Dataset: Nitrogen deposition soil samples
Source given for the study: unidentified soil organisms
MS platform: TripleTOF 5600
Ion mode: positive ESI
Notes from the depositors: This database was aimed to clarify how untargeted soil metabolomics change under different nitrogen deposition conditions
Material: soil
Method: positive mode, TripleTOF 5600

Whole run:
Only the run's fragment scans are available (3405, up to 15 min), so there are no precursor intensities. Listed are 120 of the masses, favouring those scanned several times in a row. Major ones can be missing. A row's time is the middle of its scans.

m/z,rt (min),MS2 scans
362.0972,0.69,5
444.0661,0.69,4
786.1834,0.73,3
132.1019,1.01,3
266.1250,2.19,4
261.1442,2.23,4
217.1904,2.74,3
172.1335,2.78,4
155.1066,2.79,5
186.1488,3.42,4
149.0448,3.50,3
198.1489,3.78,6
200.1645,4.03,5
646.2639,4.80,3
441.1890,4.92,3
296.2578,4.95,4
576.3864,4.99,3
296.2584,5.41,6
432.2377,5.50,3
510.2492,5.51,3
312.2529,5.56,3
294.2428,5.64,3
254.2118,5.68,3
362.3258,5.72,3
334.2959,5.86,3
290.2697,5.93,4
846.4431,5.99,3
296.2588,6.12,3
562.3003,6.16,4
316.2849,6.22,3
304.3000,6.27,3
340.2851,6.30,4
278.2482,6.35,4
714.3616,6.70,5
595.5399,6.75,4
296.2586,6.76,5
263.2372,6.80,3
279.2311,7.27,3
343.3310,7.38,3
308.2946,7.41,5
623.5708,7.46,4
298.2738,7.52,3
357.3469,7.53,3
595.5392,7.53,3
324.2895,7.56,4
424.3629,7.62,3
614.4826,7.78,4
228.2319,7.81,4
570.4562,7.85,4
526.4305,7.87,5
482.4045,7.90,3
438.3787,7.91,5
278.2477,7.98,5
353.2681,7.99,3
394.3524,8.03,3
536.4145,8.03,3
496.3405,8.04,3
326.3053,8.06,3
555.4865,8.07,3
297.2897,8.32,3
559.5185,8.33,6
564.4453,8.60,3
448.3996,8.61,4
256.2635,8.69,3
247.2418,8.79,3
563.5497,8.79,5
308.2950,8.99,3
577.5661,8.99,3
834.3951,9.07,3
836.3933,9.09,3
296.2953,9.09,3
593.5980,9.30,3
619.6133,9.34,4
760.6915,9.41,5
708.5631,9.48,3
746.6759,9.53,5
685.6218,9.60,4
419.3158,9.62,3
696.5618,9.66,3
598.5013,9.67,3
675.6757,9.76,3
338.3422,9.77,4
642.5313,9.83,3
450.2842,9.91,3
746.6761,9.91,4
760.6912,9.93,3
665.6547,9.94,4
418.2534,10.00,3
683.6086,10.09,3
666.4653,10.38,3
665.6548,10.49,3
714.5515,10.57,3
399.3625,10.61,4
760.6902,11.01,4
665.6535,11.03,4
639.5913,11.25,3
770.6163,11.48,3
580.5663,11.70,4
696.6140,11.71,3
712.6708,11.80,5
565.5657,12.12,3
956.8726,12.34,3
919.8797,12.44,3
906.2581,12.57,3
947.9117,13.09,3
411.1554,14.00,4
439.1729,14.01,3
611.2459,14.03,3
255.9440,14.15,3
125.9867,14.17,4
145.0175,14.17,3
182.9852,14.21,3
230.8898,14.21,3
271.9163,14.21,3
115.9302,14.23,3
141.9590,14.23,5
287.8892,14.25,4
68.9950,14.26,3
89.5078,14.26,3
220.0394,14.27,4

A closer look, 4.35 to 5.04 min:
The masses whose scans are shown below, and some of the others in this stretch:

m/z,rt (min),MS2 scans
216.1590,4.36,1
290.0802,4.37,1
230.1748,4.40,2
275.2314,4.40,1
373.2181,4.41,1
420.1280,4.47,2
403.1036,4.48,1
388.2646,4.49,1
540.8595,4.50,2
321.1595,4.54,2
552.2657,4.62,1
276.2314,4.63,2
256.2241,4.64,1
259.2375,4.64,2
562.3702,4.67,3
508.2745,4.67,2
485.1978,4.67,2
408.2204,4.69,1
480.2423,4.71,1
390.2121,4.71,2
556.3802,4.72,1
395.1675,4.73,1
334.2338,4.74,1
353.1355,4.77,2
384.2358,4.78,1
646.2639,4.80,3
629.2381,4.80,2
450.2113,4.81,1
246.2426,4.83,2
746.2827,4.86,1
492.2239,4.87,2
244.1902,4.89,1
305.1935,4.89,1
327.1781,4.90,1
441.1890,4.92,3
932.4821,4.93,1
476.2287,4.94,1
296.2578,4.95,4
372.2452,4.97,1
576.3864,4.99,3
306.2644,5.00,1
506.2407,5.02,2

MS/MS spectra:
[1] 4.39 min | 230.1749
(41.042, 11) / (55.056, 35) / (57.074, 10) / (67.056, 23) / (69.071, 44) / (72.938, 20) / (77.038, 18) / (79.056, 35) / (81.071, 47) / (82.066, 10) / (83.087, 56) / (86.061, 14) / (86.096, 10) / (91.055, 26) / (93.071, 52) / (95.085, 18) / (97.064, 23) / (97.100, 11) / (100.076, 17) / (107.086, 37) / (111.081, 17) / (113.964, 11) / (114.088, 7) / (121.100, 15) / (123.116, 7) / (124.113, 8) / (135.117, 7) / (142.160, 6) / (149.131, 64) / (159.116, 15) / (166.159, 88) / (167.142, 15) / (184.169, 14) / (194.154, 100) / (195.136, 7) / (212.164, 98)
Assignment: Level 3: related to the [M+H]+ ion of Dodecanedioic acid, O=C(O)CCCCCCCCCCC(=O)O, with +HN -O (-0.9840 Da). Likely C12H23NO3, observed as [M+H]+. Treat the relationship as a lead only.
Assigned peaks: 69.071 C5H9+ | 79.056 C6H7+ | 81.071 C6H9+ | 82.066 C5H8N+ | 83.087 C6H11+ | 91.055 C7H7+ | 93.071 C7H9+ | 95.085 C7H11+ | 97.064 C6H9O+ | 97.100 C7H13+ | 100.076 C5H10NO+ | 107.086 C8H11+ | 111.081 C7H11O+ | 121.100 C9H13+ | 123.116 C9H15+ | 124.113 C8H14N+ | 135.117 C10H15+ | 149.131 C11H17+ | 159.116 C12H15+ | 166.159 C11H20N+ (loss of CH2O2 + H2O) | 167.142 C11H19O+ (loss of CH5NO2) | 184.169 C11H22NO+ (loss of CH2O2) | 194.154 C12H20NO+ (loss of 2 H2O) | 212.164 C12H22NO2+ (loss of H2O)

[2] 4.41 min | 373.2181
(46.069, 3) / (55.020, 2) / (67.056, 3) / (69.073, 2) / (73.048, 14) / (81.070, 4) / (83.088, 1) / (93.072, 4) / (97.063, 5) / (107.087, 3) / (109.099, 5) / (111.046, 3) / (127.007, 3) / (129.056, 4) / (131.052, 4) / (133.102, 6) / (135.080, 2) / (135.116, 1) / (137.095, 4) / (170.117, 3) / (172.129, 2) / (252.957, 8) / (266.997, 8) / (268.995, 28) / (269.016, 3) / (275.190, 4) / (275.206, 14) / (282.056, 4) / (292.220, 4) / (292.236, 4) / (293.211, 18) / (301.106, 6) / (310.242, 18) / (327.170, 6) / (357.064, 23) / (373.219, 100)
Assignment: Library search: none. No confident formula. Small ions: 133.102 C10H13+, 107.087 C8H11+, 81.070 C6H9+.

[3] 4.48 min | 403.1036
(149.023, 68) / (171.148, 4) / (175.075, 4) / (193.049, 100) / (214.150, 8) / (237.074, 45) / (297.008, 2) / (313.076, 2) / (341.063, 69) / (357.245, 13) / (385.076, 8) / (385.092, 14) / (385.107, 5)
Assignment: C20H19O9+; most likely C20H18O9 as [M+H]+. No structure assigned. Confidence 0.96.
Assigned peaks: 149.023 C8H5O3+ | 193.049 C10H9O4+ | 237.074 C12H13O5+ | 341.063 C18H13O7+ (loss of C2H6O2) | 385.092 C20H17O8+ (loss of H2O)
Candidates for C20H18O9 [M+H]+, with the chance of each: O=C(O)c1ccc(C(=O)OCCOC(=O)c2ccc(C(=O)OCCO)cc2)cc1 0.25 | O=C(O)c1ccccc1C(=O)OCCOCCOC(=O)c1ccccc1C(=O)O 0.05 | O=C(O)c1ccccc1C(=O)OCCOC(=O)c1ccccc1C(=O)OCCO (in silico) 0.03 | none of these 0.67

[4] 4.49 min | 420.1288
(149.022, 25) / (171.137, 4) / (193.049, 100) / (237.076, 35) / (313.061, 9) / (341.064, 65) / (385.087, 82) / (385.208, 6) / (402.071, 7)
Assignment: Elutes with scan 3, and together they fit one molecule, C20H18O9, as [M+H]+ there and [M+NH4]+ here. Tentatively O=C(O)c1ccc(C(=O)OCCOC(=O)c2ccc(C(=O)OCCO)cc2)cc1 (C20H18O9, [M+NH4]+). Confidence 0.62. Class: Benzene and substituted derivatives.
Assigned peaks: 193.049 C10H9O4+ | 237.076 C12H13O5+ | 341.064 C18H13O7+
Candidates for C20H18O9 [M+NH4]+, with the chance of each: O=C(O)c1ccc(C(=O)OCCOC(=O)c2ccc(C(=O)OCCO)cc2)cc1 0.62 | O=C(O)c1cccc(C(=O)OCCOC(=O)c2ccc(C(=O)OCCO)cc2)c1 0.05 | none of these 0.33

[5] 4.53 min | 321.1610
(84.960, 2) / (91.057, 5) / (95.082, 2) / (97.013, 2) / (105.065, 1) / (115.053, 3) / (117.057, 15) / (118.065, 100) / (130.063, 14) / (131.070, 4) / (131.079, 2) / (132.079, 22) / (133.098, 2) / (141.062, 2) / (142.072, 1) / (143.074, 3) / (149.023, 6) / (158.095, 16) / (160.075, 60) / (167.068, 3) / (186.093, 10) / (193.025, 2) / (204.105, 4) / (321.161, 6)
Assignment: C20H21N2O2+; most likely C20H20N2O2 as [M+H]+. No structure assigned. Confidence 0.90. Class: Indoles and derivatives.
Assigned peaks: 118.065 C8H8N+ | 132.079 C9H10N+ | 160.075 C10H10NO+ | 186.093 C12H12NO+ | 321.161 C20H21N2O2+ (precursor)

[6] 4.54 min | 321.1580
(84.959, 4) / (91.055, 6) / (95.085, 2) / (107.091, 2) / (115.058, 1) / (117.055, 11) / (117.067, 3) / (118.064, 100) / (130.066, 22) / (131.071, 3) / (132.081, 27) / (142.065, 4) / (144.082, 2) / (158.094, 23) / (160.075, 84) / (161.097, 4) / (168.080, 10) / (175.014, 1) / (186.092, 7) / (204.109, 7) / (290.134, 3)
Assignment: C20H21N2O2+; most likely C20H20N2O2 as [M+H]+. No structure assigned. Confidence 0.90. Class: Indoles and derivatives.
Assigned peaks: 91.055 C7H7+ | 118.064 C8H8N+ | 130.066 C9H8N+ | 132.081 C9H10N+ | 160.075 C10H10NO+ | 168.080 C12H10N+ | 186.092 C12H12NO+

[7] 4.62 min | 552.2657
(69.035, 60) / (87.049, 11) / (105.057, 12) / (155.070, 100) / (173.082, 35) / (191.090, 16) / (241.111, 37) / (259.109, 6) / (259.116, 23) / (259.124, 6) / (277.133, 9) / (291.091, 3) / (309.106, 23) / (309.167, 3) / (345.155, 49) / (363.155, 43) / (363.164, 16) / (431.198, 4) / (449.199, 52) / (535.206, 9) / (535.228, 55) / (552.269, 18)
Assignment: Ion formula C24H42NO13+; adduct and structure open. Confidence 0.99. Class: Carboxylic acids and derivatives.
Assigned peaks: 155.070 C8H11O3+ | 173.082 C8H13O4+ | 191.090 C8H15O5+ | 259.116 C12H19O6+ | 345.155 C16H25O8+ | 363.164 C16H27O9+ | 449.199 C20H33O11+ | 552.269 C24H42NO13+ (precursor)

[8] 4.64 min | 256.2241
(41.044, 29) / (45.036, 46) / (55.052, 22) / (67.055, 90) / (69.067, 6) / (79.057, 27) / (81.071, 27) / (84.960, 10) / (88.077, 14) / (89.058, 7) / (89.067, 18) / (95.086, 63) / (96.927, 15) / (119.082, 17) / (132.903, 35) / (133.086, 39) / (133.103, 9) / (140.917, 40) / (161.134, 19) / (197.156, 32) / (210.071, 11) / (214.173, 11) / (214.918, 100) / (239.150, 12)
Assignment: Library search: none. No confident formula. Small ions: 89.058 C4H9O2+.

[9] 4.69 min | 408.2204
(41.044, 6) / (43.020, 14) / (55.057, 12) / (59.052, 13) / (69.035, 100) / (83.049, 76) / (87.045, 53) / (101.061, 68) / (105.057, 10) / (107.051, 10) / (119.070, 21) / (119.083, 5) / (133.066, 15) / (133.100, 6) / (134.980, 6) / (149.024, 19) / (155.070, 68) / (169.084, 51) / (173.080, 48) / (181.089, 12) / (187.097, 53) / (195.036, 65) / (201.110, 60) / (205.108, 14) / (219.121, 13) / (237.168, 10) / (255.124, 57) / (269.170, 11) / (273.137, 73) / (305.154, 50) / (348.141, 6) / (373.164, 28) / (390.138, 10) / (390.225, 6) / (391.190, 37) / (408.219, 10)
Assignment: Ion formula C18H34NO9+; adduct and structure open. Confidence 0.99. Class: Carboxylic acids and derivatives.
Assigned peaks: 69.035 C4H5O+ | 83.049 C5H7O+ | 87.045 C4H7O2+ | 101.061 C5H9O2+ | 119.070 C5H11O3+ | 133.066 C9H9O+ | 133.100 C10H13+ | 149.024 C8H5O3+ | 155.070 C8H11O3+ | 173.080 C8H13O4+ | 187.097 C9H15O4+ | 205.108 C9H17O5+ | 219.121 C10H19O5+ | 237.168 C11H25O5+ | 408.219 C18H34NO9+ (precursor)

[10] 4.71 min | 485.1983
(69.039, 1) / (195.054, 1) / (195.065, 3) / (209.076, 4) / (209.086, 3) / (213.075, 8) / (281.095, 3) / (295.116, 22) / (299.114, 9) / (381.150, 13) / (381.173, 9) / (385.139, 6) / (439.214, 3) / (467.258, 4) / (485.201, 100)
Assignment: C21H34NaO11+; most likely C21H34O11 as [M+Na]+. No structure assigned. Confidence 0.97. Class: Carboxylic acids and derivatives.
Assigned peaks: 195.065 C10H11O4+ | 299.114 C14H19O7+ | 381.150 C17H26NaO8+ | 485.201 C21H34NaO11+ (precursor)
Candidates for C21H34O11 [M+Na]+, with the chance of each: COC(=O)CC(C)OC(=O)CC(C)OC(=O)CC(C)OC(=O)CC(C)OC(=O)CC(C)O (in silico) 0.23 | none of these 0.77

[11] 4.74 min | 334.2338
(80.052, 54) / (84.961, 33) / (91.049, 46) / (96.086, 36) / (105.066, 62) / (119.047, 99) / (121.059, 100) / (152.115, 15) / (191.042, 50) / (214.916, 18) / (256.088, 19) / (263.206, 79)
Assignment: Best ion formula, uncertain: C18H33NNaO3+. Another ion of the same compound would help confirm this.

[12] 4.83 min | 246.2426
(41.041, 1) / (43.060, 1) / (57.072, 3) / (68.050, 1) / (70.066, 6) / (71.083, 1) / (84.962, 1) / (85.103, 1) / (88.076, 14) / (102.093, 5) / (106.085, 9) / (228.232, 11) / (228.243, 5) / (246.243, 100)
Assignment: Ion formula C14H32NO2+; adduct and structure open. Confidence 1.00.
Assigned peaks: 228.232 C14H30NO+ (loss of H2O) | 246.243 C14H32NO2+ (precursor)

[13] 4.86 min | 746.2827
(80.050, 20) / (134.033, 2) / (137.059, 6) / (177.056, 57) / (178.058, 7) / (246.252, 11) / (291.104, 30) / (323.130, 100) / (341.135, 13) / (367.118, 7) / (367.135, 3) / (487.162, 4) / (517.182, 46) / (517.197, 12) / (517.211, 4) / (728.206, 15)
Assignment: Ion formula C40H44NO13+; adduct and structure open. Confidence 0.98.
Assigned peaks: 137.059 C8H9O2+ | 177.056 C10H9O3+ | 367.118 C21H19O6+ | 517.182 C30H29O8+ | 517.197 C34H29O5+

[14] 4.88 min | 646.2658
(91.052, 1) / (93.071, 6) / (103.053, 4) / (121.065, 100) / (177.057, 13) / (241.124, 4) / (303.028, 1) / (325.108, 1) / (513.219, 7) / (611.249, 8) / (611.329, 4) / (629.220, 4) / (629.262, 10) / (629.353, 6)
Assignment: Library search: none. Tentative formulas, best first: C36H40NO10+, score 0.27. Small ions: 93.071 C7H9+.

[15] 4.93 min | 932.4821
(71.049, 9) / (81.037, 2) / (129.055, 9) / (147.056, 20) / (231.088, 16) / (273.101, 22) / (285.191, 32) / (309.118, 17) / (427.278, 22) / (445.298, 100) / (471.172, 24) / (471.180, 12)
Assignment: Best ion formula, uncertain: C45H74NO19+. Confidence 0.70.
Assigned peaks: 71.049 C4H7O+ | 129.055 C6H9O3+ | 231.088 C10H15O6+ | 309.118 C12H21O9+ | 471.180 C29H27O6+

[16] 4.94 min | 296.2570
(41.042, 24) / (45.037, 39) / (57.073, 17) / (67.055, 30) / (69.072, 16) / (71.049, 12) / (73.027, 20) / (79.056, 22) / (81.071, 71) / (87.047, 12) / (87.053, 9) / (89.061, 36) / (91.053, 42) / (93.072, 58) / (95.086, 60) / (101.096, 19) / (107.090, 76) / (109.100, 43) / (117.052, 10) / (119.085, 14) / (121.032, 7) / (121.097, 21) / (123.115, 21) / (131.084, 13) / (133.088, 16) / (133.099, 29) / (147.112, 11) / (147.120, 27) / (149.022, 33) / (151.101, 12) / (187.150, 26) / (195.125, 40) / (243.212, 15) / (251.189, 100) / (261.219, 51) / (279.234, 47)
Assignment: Best ion formula, uncertain: C18H34NO2+.

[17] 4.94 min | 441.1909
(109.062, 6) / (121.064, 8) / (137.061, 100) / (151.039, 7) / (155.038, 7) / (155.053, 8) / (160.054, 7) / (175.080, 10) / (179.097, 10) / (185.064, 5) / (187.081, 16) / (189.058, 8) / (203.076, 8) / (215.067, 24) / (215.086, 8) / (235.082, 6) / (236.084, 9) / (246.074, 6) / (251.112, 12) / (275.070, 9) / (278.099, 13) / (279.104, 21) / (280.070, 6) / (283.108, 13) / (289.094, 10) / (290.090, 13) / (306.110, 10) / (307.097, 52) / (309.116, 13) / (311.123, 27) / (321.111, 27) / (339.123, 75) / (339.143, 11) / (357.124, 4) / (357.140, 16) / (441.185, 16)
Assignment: Best ion formula, uncertain: C25H29O7+. Confidence 0.58.
Assigned peaks: 121.064 C8H9O+ | 137.061 C8H9O2+ | 151.039 C8H7O3+ | 185.064 C5H13O7+ | 215.086 C17H11+ | 235.082 C9H15O7+ | 251.112 C10H19O7+ | 279.104 C18H15O3+ | 307.097 C19H15O4+ | 321.111 C20H17O4+ | 339.123 C20H19O5+ | 339.143 C17H23O7+
Candidates for C25H28O7 [M+H]+, with the chance of each: COc1cc(C2Oc3c(OC)cc(C=CC=O)cc3C2COC(=O)CC(C)C)ccc1O 0.38 | none of these 0.62

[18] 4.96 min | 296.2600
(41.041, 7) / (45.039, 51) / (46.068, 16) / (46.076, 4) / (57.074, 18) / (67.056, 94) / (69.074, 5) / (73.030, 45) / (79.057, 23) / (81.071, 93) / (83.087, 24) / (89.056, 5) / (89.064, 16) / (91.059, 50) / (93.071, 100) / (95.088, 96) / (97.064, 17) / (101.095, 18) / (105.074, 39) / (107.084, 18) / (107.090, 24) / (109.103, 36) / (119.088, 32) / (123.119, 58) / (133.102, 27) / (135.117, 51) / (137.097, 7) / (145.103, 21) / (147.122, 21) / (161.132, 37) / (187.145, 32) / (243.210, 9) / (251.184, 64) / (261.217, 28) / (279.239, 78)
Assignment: Best ion formula, uncertain: C18H34NO2+. Much of the strong signal is not assigned to this ion.

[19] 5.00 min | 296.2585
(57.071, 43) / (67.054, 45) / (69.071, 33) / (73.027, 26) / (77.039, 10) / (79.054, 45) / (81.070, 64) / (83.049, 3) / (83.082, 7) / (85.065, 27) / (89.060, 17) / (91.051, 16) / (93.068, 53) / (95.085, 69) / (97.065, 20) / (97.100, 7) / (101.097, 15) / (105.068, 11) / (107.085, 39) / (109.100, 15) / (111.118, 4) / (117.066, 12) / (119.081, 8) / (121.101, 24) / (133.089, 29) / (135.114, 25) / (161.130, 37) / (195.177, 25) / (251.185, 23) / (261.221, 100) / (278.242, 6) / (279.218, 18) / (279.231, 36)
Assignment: Ion formula C18H34NO2+; adduct and structure open. Confidence 1.00.
Assigned peaks: 57.071 C4H9+ | 67.054 C5H7+ | 69.071 C5H9+ | 73.027 C3H5O2+ | 77.039 C6H5+ | 79.054 C6H7+ | 81.070 C6H9+ | 85.065 C5H9O+ | 95.085 C7H11+ | 97.065 C6H9O+ | 97.100 C7H13+ | 101.097 C6H13O+ | 105.068 C8H9+ | 107.085 C8H11+ | 109.100 C8H13+ | 121.101 C9H13+ | 261.221 C18H29O+ (loss of H2O + NH3) | 279.231 C18H31O2+ (loss of NH3)

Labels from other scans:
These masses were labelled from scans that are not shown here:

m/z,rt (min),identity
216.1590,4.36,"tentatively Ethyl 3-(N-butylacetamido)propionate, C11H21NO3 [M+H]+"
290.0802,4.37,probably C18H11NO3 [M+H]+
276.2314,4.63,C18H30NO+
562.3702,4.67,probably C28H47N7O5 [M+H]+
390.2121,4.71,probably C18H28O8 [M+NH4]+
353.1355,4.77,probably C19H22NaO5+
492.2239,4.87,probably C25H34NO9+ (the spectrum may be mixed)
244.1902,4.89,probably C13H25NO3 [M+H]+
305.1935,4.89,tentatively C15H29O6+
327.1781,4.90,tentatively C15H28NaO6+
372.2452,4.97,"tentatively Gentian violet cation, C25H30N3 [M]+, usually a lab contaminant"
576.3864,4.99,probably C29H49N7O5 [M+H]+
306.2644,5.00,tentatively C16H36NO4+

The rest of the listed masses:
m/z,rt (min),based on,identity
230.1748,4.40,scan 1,probably C12H23NO3 [M+H]+
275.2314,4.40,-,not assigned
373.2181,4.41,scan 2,not assigned
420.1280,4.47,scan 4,"tentatively O=C(O)c1ccc(C(=O)OCCOC(=O)c2ccc(C(=O)OCCO)cc2)cc1, C20H18O9 [M+NH4]+, usually a lab contaminant"
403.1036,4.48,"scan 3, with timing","probably [M+H]+ of the molecule that gives 420.1280 (C20H18O9), usually a lab contaminant"
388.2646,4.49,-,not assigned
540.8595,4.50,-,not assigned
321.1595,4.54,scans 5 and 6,probably C20H20N2O2 [M+H]+
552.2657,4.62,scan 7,C24H42NO13+
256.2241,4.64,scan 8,not assigned
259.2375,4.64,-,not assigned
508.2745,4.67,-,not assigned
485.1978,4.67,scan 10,probably C21H34O11 [M+Na]+
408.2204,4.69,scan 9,C18H34NO9+
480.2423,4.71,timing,probably [M+NH4]+ of the molecule that gives 485.1978 (C21H34O11)
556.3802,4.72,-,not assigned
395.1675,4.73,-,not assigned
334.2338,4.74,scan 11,tentatively C18H33NNaO3+
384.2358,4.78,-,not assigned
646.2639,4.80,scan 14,not assigned
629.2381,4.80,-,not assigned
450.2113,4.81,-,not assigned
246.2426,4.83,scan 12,C14H32NO2+
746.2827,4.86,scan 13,C40H44NO13+
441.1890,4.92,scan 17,tentatively C25H29O7+
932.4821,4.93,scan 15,tentatively C45H74NO19+
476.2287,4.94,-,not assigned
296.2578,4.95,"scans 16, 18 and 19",tentatively C18H34NO2+
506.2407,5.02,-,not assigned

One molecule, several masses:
- At 4.47 min, 2 masses probably come from one molecule, tentatively O=C(O)c1ccc(C(=O)OCCOC(=O)c2ccc(C(=O)OCCO)cc2)cc1 (C20H18O9), usually a lab contaminant: 420.1280 [M+NH4]+ and 403.1036 [M+H]+.
- At 4.67 min, 2 masses probably come from one molecule, C21H34O11: 485.1978 [M+Na]+ and 480.2423 [M+NH4]+.